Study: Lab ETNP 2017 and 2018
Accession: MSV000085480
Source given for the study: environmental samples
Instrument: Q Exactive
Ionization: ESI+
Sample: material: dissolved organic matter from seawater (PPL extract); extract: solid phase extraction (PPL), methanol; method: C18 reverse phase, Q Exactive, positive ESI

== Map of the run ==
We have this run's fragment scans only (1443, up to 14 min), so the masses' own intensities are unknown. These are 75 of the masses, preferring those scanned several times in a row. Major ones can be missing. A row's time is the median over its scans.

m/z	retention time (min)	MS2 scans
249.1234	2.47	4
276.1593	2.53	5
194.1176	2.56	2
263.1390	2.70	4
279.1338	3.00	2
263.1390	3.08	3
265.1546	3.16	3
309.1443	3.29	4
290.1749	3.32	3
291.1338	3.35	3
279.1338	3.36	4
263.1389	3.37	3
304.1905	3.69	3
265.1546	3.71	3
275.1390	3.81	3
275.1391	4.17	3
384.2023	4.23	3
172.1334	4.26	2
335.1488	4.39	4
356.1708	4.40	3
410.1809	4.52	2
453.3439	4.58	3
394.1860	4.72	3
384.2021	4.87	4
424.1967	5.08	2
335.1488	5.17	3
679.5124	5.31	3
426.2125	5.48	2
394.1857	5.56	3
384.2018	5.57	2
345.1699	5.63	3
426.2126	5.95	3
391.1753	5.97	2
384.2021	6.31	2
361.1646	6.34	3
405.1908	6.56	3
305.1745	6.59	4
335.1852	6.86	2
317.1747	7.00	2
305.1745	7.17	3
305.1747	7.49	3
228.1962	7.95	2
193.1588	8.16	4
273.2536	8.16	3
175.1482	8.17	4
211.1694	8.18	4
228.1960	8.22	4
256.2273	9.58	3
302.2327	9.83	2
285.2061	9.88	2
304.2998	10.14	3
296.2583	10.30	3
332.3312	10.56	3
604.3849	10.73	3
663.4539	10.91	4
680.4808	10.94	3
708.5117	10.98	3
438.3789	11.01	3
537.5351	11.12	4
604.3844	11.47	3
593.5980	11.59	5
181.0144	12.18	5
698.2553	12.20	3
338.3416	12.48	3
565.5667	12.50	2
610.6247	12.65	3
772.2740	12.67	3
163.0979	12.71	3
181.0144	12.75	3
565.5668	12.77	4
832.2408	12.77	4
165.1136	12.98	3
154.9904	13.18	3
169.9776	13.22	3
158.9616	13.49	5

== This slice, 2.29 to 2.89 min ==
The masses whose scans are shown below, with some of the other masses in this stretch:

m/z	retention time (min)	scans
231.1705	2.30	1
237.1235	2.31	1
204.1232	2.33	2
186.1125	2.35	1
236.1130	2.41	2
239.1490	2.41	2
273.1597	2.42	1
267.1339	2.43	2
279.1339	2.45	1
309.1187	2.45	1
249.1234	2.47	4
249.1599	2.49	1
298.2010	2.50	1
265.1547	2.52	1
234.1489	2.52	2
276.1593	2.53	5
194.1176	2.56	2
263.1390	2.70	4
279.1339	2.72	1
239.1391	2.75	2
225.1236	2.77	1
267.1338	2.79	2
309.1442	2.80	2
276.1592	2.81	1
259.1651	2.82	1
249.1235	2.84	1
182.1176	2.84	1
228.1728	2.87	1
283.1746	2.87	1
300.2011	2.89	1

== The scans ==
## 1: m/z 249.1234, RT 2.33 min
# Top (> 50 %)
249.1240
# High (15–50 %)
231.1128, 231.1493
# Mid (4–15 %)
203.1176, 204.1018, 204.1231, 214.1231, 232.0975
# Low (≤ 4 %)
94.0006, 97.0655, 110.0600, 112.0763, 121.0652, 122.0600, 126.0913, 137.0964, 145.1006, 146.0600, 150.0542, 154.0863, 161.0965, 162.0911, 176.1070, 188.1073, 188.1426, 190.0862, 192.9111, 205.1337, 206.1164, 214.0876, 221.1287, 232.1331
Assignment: Best ion formula, uncertain: C13H17N2O3+. (p = 0.60).
Fragment ions: 122.0600: C7H8NO+; 126.0913: C7H12NO+; 154.0863: C8H12NO2+ (loss of C5H5NO); 176.1070: C11H14NO+ (loss of C2H3NO2); 188.1073: C12H14NO+ (loss of CH3NO2); 190.0862: C11H12NO2+ (loss of C2H5NO); 203.1176: C12H15N2O+ (loss of CH2O2); 204.1018: C12H14NO2+ (loss of CH3NO); 205.1337: C12H17N2O+ (loss of CO2); 221.1287: C12H17N2O2+ (loss of CO); 231.1128: C13H15N2O2+ (loss of H2O); 232.0975: C13H14NO3+ (loss of NH3); 249.1240: C13H17N2O3+ precursor

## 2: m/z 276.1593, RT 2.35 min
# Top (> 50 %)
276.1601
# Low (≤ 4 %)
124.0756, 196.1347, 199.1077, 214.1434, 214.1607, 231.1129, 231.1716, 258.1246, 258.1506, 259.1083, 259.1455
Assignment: Best ion formula, uncertain: C16H22NO3+.

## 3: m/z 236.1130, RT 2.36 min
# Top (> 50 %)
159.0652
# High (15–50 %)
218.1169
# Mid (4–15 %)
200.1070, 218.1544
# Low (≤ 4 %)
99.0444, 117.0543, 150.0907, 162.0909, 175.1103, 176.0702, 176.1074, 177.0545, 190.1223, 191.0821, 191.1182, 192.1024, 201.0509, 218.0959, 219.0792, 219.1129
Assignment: Likely triacetin, CC(=O)OCC(COC(C)=O)OC(C)=O (C9H14O6, [M+NH4]+). (p = 0.81).
Possible structures for C9H14O6 [M+NH4]+ (probability): triacetin, CC(=O)OCC(COC(C)=O)OC(C)=O 0.81; 1,1-diacetyloxypropan-2-yl acetate, CC(=O)OC(C)C(OC(C)=O)OC(C)=O 0.04; none of these 0.15
Fragment ions: 159.0652: C7H11O4+ (loss of C2H7NO2)

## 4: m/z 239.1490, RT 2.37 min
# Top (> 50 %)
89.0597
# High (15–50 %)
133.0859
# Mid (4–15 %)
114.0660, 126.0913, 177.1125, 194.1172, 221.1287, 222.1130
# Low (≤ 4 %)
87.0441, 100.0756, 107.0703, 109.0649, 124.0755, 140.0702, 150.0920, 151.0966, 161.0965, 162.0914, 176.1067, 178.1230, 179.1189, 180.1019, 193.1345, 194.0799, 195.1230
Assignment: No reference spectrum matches. No formula scored well. By mass alone: 133.0859 C6H13O3+, 126.0913 C7H12NO+, 114.0660 C4H8N3O+, 89.0597 C4H9O2+. Commonly read as 133.0859 (polyethylene glycol unit), 89.0597 (polyethylene glycol unit), though other structures fit.

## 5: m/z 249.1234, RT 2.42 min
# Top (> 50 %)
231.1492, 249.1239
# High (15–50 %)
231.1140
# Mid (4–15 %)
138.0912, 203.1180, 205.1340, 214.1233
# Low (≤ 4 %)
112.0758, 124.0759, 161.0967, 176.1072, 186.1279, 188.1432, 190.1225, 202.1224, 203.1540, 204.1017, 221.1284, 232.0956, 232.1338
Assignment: Best ion formula, uncertain: C13H17N2O3+.

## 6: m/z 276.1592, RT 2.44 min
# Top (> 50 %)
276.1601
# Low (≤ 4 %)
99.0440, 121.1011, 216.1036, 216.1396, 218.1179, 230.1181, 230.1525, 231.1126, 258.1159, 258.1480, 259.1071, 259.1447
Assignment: Best ion formula, uncertain: C16H22NO3+. (p = 0.76).
Possible structures for C16H21NO3 [M+H]+ (probability): Annotine, CC12CC34C5CCCN3CC=CC4(O)C1CC5OC2=O 0.37; none of these 0.63
Fragment ions: 99.0440: C5H7O2+; 121.1011: C9H13+; 218.1179: C13H16NO2+ (loss of C3H6O); 230.1181: C14H16NO2+ (loss of C2H6O); 258.1480: C16H20NO2+ (loss of H2O); 276.1601: C16H22NO3+ precursor

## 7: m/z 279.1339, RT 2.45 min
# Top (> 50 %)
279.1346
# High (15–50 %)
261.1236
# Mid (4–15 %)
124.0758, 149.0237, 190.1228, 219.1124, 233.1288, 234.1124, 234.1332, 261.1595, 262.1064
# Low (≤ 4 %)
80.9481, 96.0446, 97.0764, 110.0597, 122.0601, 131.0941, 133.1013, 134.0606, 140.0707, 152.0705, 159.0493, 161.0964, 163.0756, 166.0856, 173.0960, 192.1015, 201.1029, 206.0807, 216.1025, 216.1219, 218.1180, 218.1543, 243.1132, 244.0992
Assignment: Best ion formula, uncertain: C14H19N2O4+. (p = 0.90).
Fragment ions: 96.0446: C5H6NO+; 97.0764: C5H9N2+; 110.0597: C6H8NO+; 122.0601: C7H8NO+; 124.0758: C7H10NO+; 133.1013: C10H13+; 134.0606: C8H8NO+; 140.0707: C7H10NO2+; 149.0237: C8H5O3+; 152.0705: C8H10NO2+; 161.0964: C11H13O+; 163.0756: C10H11O2+; 166.0856: C9H12NO2+; 173.0960: C12H13O+; 190.1228: C12H16NO+ (loss of C2H3NO3); 192.1015: C11H14NO2+ (loss of C3H5NO2); 201.1029: C12H13N2O+ (loss of C2H6O3); 206.0807: C11H12NO3+ (loss of C3H7NO); 216.1025: C13H14NO2+ (loss of CH5NO2); 218.1180: C13H16NO2+ (loss of CH3NO2); 219.1124: C12H15N2O2+ (loss of C2H4O2); 233.1288: C13H17N2O2+ (loss of CH2O2); 234.1124: C13H16NO3+ (loss of CH3NO); 243.1132: C14H15N2O2+ (loss of 2 H2O); 261.1236: C14H17N2O3+ (loss of H2O); 279.1346: C14H19N2O4+ precursor

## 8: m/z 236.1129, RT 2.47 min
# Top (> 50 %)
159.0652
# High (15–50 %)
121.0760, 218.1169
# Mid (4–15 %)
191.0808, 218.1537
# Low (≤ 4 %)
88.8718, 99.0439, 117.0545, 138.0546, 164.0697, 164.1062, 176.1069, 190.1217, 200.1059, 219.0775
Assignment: Likely triacetin, CC(=O)OCC(COC(C)=O)OC(C)=O (C9H14O6, [M+NH4]+). (p = 0.78).
Possible structures for C9H14O6 [M+NH4]+ (probability): triacetin, CC(=O)OCC(COC(C)=O)OC(C)=O 0.78; 1,1-diacetyloxypropan-2-yl acetate, CC(=O)OC(C)C(OC(C)=O)OC(C)=O 0.04; none of these 0.18
Fragment ions: 159.0652: C7H11O4+ (loss of C2H7NO2)

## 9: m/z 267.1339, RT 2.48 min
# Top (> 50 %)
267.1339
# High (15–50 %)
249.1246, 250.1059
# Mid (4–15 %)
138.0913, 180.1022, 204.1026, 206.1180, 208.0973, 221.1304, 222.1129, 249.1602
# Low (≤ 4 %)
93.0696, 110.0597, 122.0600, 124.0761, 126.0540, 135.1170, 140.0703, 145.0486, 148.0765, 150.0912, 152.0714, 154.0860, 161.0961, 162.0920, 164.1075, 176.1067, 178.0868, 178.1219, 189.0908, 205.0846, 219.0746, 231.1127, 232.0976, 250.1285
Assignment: Ion formula C13H19N2O4+; adduct and structure open. (p = 0.99).
Fragment ions: 93.0696: C7H9+; 110.0597: C6H8NO+; 122.0600: C7H8NO+; 124.0761: C7H10NO+; 126.0540: C6H8NO2+; 135.1170: C10H15+; 138.0913: C8H12NO+; 140.0703: C7H10NO2+; 145.0486: C6H9O4+; 148.0765: C9H10NO+; 150.0912: C9H12NO+; 152.0714: C8H10NO2+; 154.0860: C8H12NO2+; 161.0961: C11H13O+; 162.0920: C10H12NO+; 164.1075: C10H14NO+; 176.1067: C11H14NO+ (loss of C2H5NO3); 178.0868: C10H12NO2+ (loss of C3H7NO2); 178.1219: C11H16NO+ (loss of C2H3NO3); 180.1022: C10H14NO2+ (loss of C3H5NO2); 189.0908: C12H13O2+ (loss of CH6N2O2); 204.1026: C12H14NO2+ (loss of CH5NO2); 206.1180: C12H16NO2+ (loss of CH3NO2); 208.0973: C11H14NO3+ (loss of C2H5NO); 222.1129: C12H16NO3+ (loss of CH3NO); 231.1127: C13H15N2O2+ (loss of 2 H2O); 232.0976: C13H14NO3+ (loss of H2O + NH3); 267.1339: C13H19N2O4+ precursor

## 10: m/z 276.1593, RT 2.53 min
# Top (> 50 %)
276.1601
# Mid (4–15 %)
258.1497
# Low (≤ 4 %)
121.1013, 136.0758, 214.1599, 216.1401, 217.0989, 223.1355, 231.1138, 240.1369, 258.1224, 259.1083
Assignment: Ion C16H22NO3+, likely [M+H]+ of C16H21NO3; structure open.

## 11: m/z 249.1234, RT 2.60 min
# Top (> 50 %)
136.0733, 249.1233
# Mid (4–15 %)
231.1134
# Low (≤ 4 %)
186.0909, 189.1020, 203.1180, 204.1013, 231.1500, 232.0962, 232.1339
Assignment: Best ion formula, uncertain: C13H17N2O3+.

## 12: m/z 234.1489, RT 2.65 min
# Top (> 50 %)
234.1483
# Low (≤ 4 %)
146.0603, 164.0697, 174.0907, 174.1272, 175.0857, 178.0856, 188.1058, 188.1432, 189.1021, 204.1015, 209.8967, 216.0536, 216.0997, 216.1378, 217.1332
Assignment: Best ion formula, uncertain: C14H20NO2+.

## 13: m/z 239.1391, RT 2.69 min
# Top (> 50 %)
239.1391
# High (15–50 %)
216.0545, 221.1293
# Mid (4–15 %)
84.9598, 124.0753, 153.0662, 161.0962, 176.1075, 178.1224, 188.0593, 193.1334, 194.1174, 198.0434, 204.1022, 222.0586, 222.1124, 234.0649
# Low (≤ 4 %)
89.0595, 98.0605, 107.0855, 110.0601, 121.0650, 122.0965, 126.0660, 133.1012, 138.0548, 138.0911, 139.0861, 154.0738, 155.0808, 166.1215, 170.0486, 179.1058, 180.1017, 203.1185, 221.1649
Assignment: Ion formula C12H19N2O3+; adduct and structure open. (p = 1.00).
Fragment ions: 107.0855: C8H11+; 110.0601: C6H8NO+; 124.0753: C7H10NO+; 133.1012: C10H13+; 138.0548: C7H8NO2+; 138.0911: C8H12NO+; 153.0662: C7H9N2O2+ (loss of C5H10O); 155.0808: C7H11N2O2+ (loss of C5H8O); 161.0962: C11H13O+ (loss of CH6N2O2); 176.1075: C11H14NO+ (loss of CH5NO2); 178.1224: C11H16NO+ (loss of CH3NO2); 180.1017: C10H14NO2+ (loss of C2H5NO); 193.1334: C11H17N2O+ (loss of CH2O2); 194.1174: C11H16NO2+ (loss of CH3NO); 203.1185: C12H15N2O+ (loss of 2 H2O); 204.1022: C12H14NO2+ (loss of H2O + NH3); 221.1293: C12H17N2O2+ (loss of H2O); 222.1124: C12H16NO3+ (loss of NH3); 239.1391: C12H19N2O3+ precursor

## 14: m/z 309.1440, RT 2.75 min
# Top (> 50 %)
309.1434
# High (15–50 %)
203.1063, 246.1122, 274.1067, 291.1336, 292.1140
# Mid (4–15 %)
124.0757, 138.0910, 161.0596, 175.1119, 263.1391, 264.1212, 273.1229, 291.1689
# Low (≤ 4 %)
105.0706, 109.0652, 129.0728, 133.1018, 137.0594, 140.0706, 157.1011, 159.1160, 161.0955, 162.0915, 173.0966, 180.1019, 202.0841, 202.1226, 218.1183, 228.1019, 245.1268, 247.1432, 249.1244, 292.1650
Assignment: Ion C15H21N2O5+, likely [M+H]+ of C15H20N2O5; structure open. (p = 0.70).
Fragment ions: 105.0706: C8H9+; 109.0652: C7H9O+; 124.0757: C7H10NO+; 133.1018: C10H13+; 137.0594: C8H9O2+; 138.0910: C8H12NO+; 140.0706: C7H10NO2+; 157.1011: C12H13+; 159.1160: C12H15+; 161.0596: C10H9O2+; 161.0955: C11H13O+; 162.0915: C10H12NO+; 173.0966: C12H13O+; 175.1119: C12H15O+; 180.1019: C10H14NO2+; 202.1226: C13H16NO+; 203.1063: C13H15O2+; 218.1183: C13H16NO2+ (loss of C2H5NO3); 228.1019: C14H14NO2+; 246.1122: C14H16NO3+ (loss of CH5NO2); 249.1244: C13H17N2O3+ (loss of C2H4O2); 263.1391: C14H19N2O3+ (loss of CH2O2); 273.1229: C15H17N2O3+ (loss of 2 H2O); 274.1067: C15H16NO4+ (loss of H2O + NH3); 291.1336: C15H19N2O4+ (loss of H2O); 309.1434: C15H21N2O5+ precursor

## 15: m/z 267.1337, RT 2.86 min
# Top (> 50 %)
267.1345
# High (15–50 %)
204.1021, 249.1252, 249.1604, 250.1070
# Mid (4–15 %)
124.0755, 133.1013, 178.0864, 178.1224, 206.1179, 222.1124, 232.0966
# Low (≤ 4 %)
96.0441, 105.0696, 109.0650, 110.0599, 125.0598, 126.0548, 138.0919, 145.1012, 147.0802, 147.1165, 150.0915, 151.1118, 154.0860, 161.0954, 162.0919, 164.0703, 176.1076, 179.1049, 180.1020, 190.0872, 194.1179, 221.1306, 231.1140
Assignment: Ion formula C13H19N2O4+; adduct and structure open. (p = 0.99).
Fragment ions: 96.0441: C5H6NO+; 105.0696: C8H9+; 109.0650: C7H9O+; 110.0599: C6H8NO+; 124.0755: C7H10NO+; 125.0598: C7H9O2+; 126.0548: C6H8NO2+; 133.1013: C10H13+; 138.0919: C8H12NO+; 145.1012: C11H13+; 147.0802: C10H11O+; 147.1165: C11H15+; 150.0915: C9H12NO+; 151.1118: C10H15O+; 154.0860: C8H12NO2+; 161.0954: C11H13O+; 162.0919: C10H12NO+; 164.0703: C9H10NO2+; 176.1076: C11H14NO+ (loss of C2H5NO3); 178.0864: C10H12NO2+ (loss of C3H7NO2); 178.1224: C11H16NO+ (loss of C2H3NO3); 180.1020: C10H14NO2+ (loss of C3H5NO2); 190.0872: C11H12NO2+ (loss of C2H7NO2); 194.1179: C11H16NO2+ (loss of C2H3NO2); 204.1021: C12H14NO2+ (loss of CH5NO2); 206.1179: C12H16NO2+ (loss of CH3NO2); 222.1124: C12H16NO3+ (loss of CH3NO); 232.0966: C13H14NO3+ (loss of H2O + NH3); 250.1070: C13H16NO4+ (loss of NH3); 267.1345: C13H19N2O4+ precursor

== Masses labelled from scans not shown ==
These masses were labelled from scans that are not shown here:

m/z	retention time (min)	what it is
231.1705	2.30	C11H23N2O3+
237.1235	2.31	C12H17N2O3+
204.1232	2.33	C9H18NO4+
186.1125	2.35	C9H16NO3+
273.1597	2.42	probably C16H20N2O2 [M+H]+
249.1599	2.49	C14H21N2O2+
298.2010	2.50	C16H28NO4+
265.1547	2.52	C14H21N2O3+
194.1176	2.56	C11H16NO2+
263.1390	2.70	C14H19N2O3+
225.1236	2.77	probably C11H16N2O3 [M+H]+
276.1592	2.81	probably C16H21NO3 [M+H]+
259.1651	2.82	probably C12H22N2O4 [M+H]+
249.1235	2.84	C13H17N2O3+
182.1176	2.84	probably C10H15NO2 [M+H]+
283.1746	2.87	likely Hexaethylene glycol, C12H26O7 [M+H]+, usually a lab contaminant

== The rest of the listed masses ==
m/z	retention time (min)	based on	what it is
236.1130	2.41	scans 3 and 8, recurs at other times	likely triacetin, C9H14O6 [M+NH4]+ (perhaps background, or a peak's tail)
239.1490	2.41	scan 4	unassigned
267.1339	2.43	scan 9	C13H19N2O4+
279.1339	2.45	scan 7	tentatively C14H19N2O4+
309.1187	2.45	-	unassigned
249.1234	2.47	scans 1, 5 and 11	tentatively C13H17N2O3+
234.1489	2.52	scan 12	tentatively C14H20NO2+
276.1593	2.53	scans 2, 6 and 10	probably C16H21NO3 [M+H]+
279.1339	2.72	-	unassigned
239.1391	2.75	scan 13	C12H19N2O3+
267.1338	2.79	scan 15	C13H19N2O4+
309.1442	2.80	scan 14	probably C15H20N2O5 [M+H]+
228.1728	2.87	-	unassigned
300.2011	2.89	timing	probably [M+NH4]+ of the molecule that gives 283.1746 (likely Hexaethylene glycol), usually a lab contaminant

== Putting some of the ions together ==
- At 2.87 min, 2 masses probably come from one molecule, likely Hexaethylene glycol (C12H26O7), usually a lab contaminant: 283.1746 [M+H]+ and 300.2011 [M+NH4]+.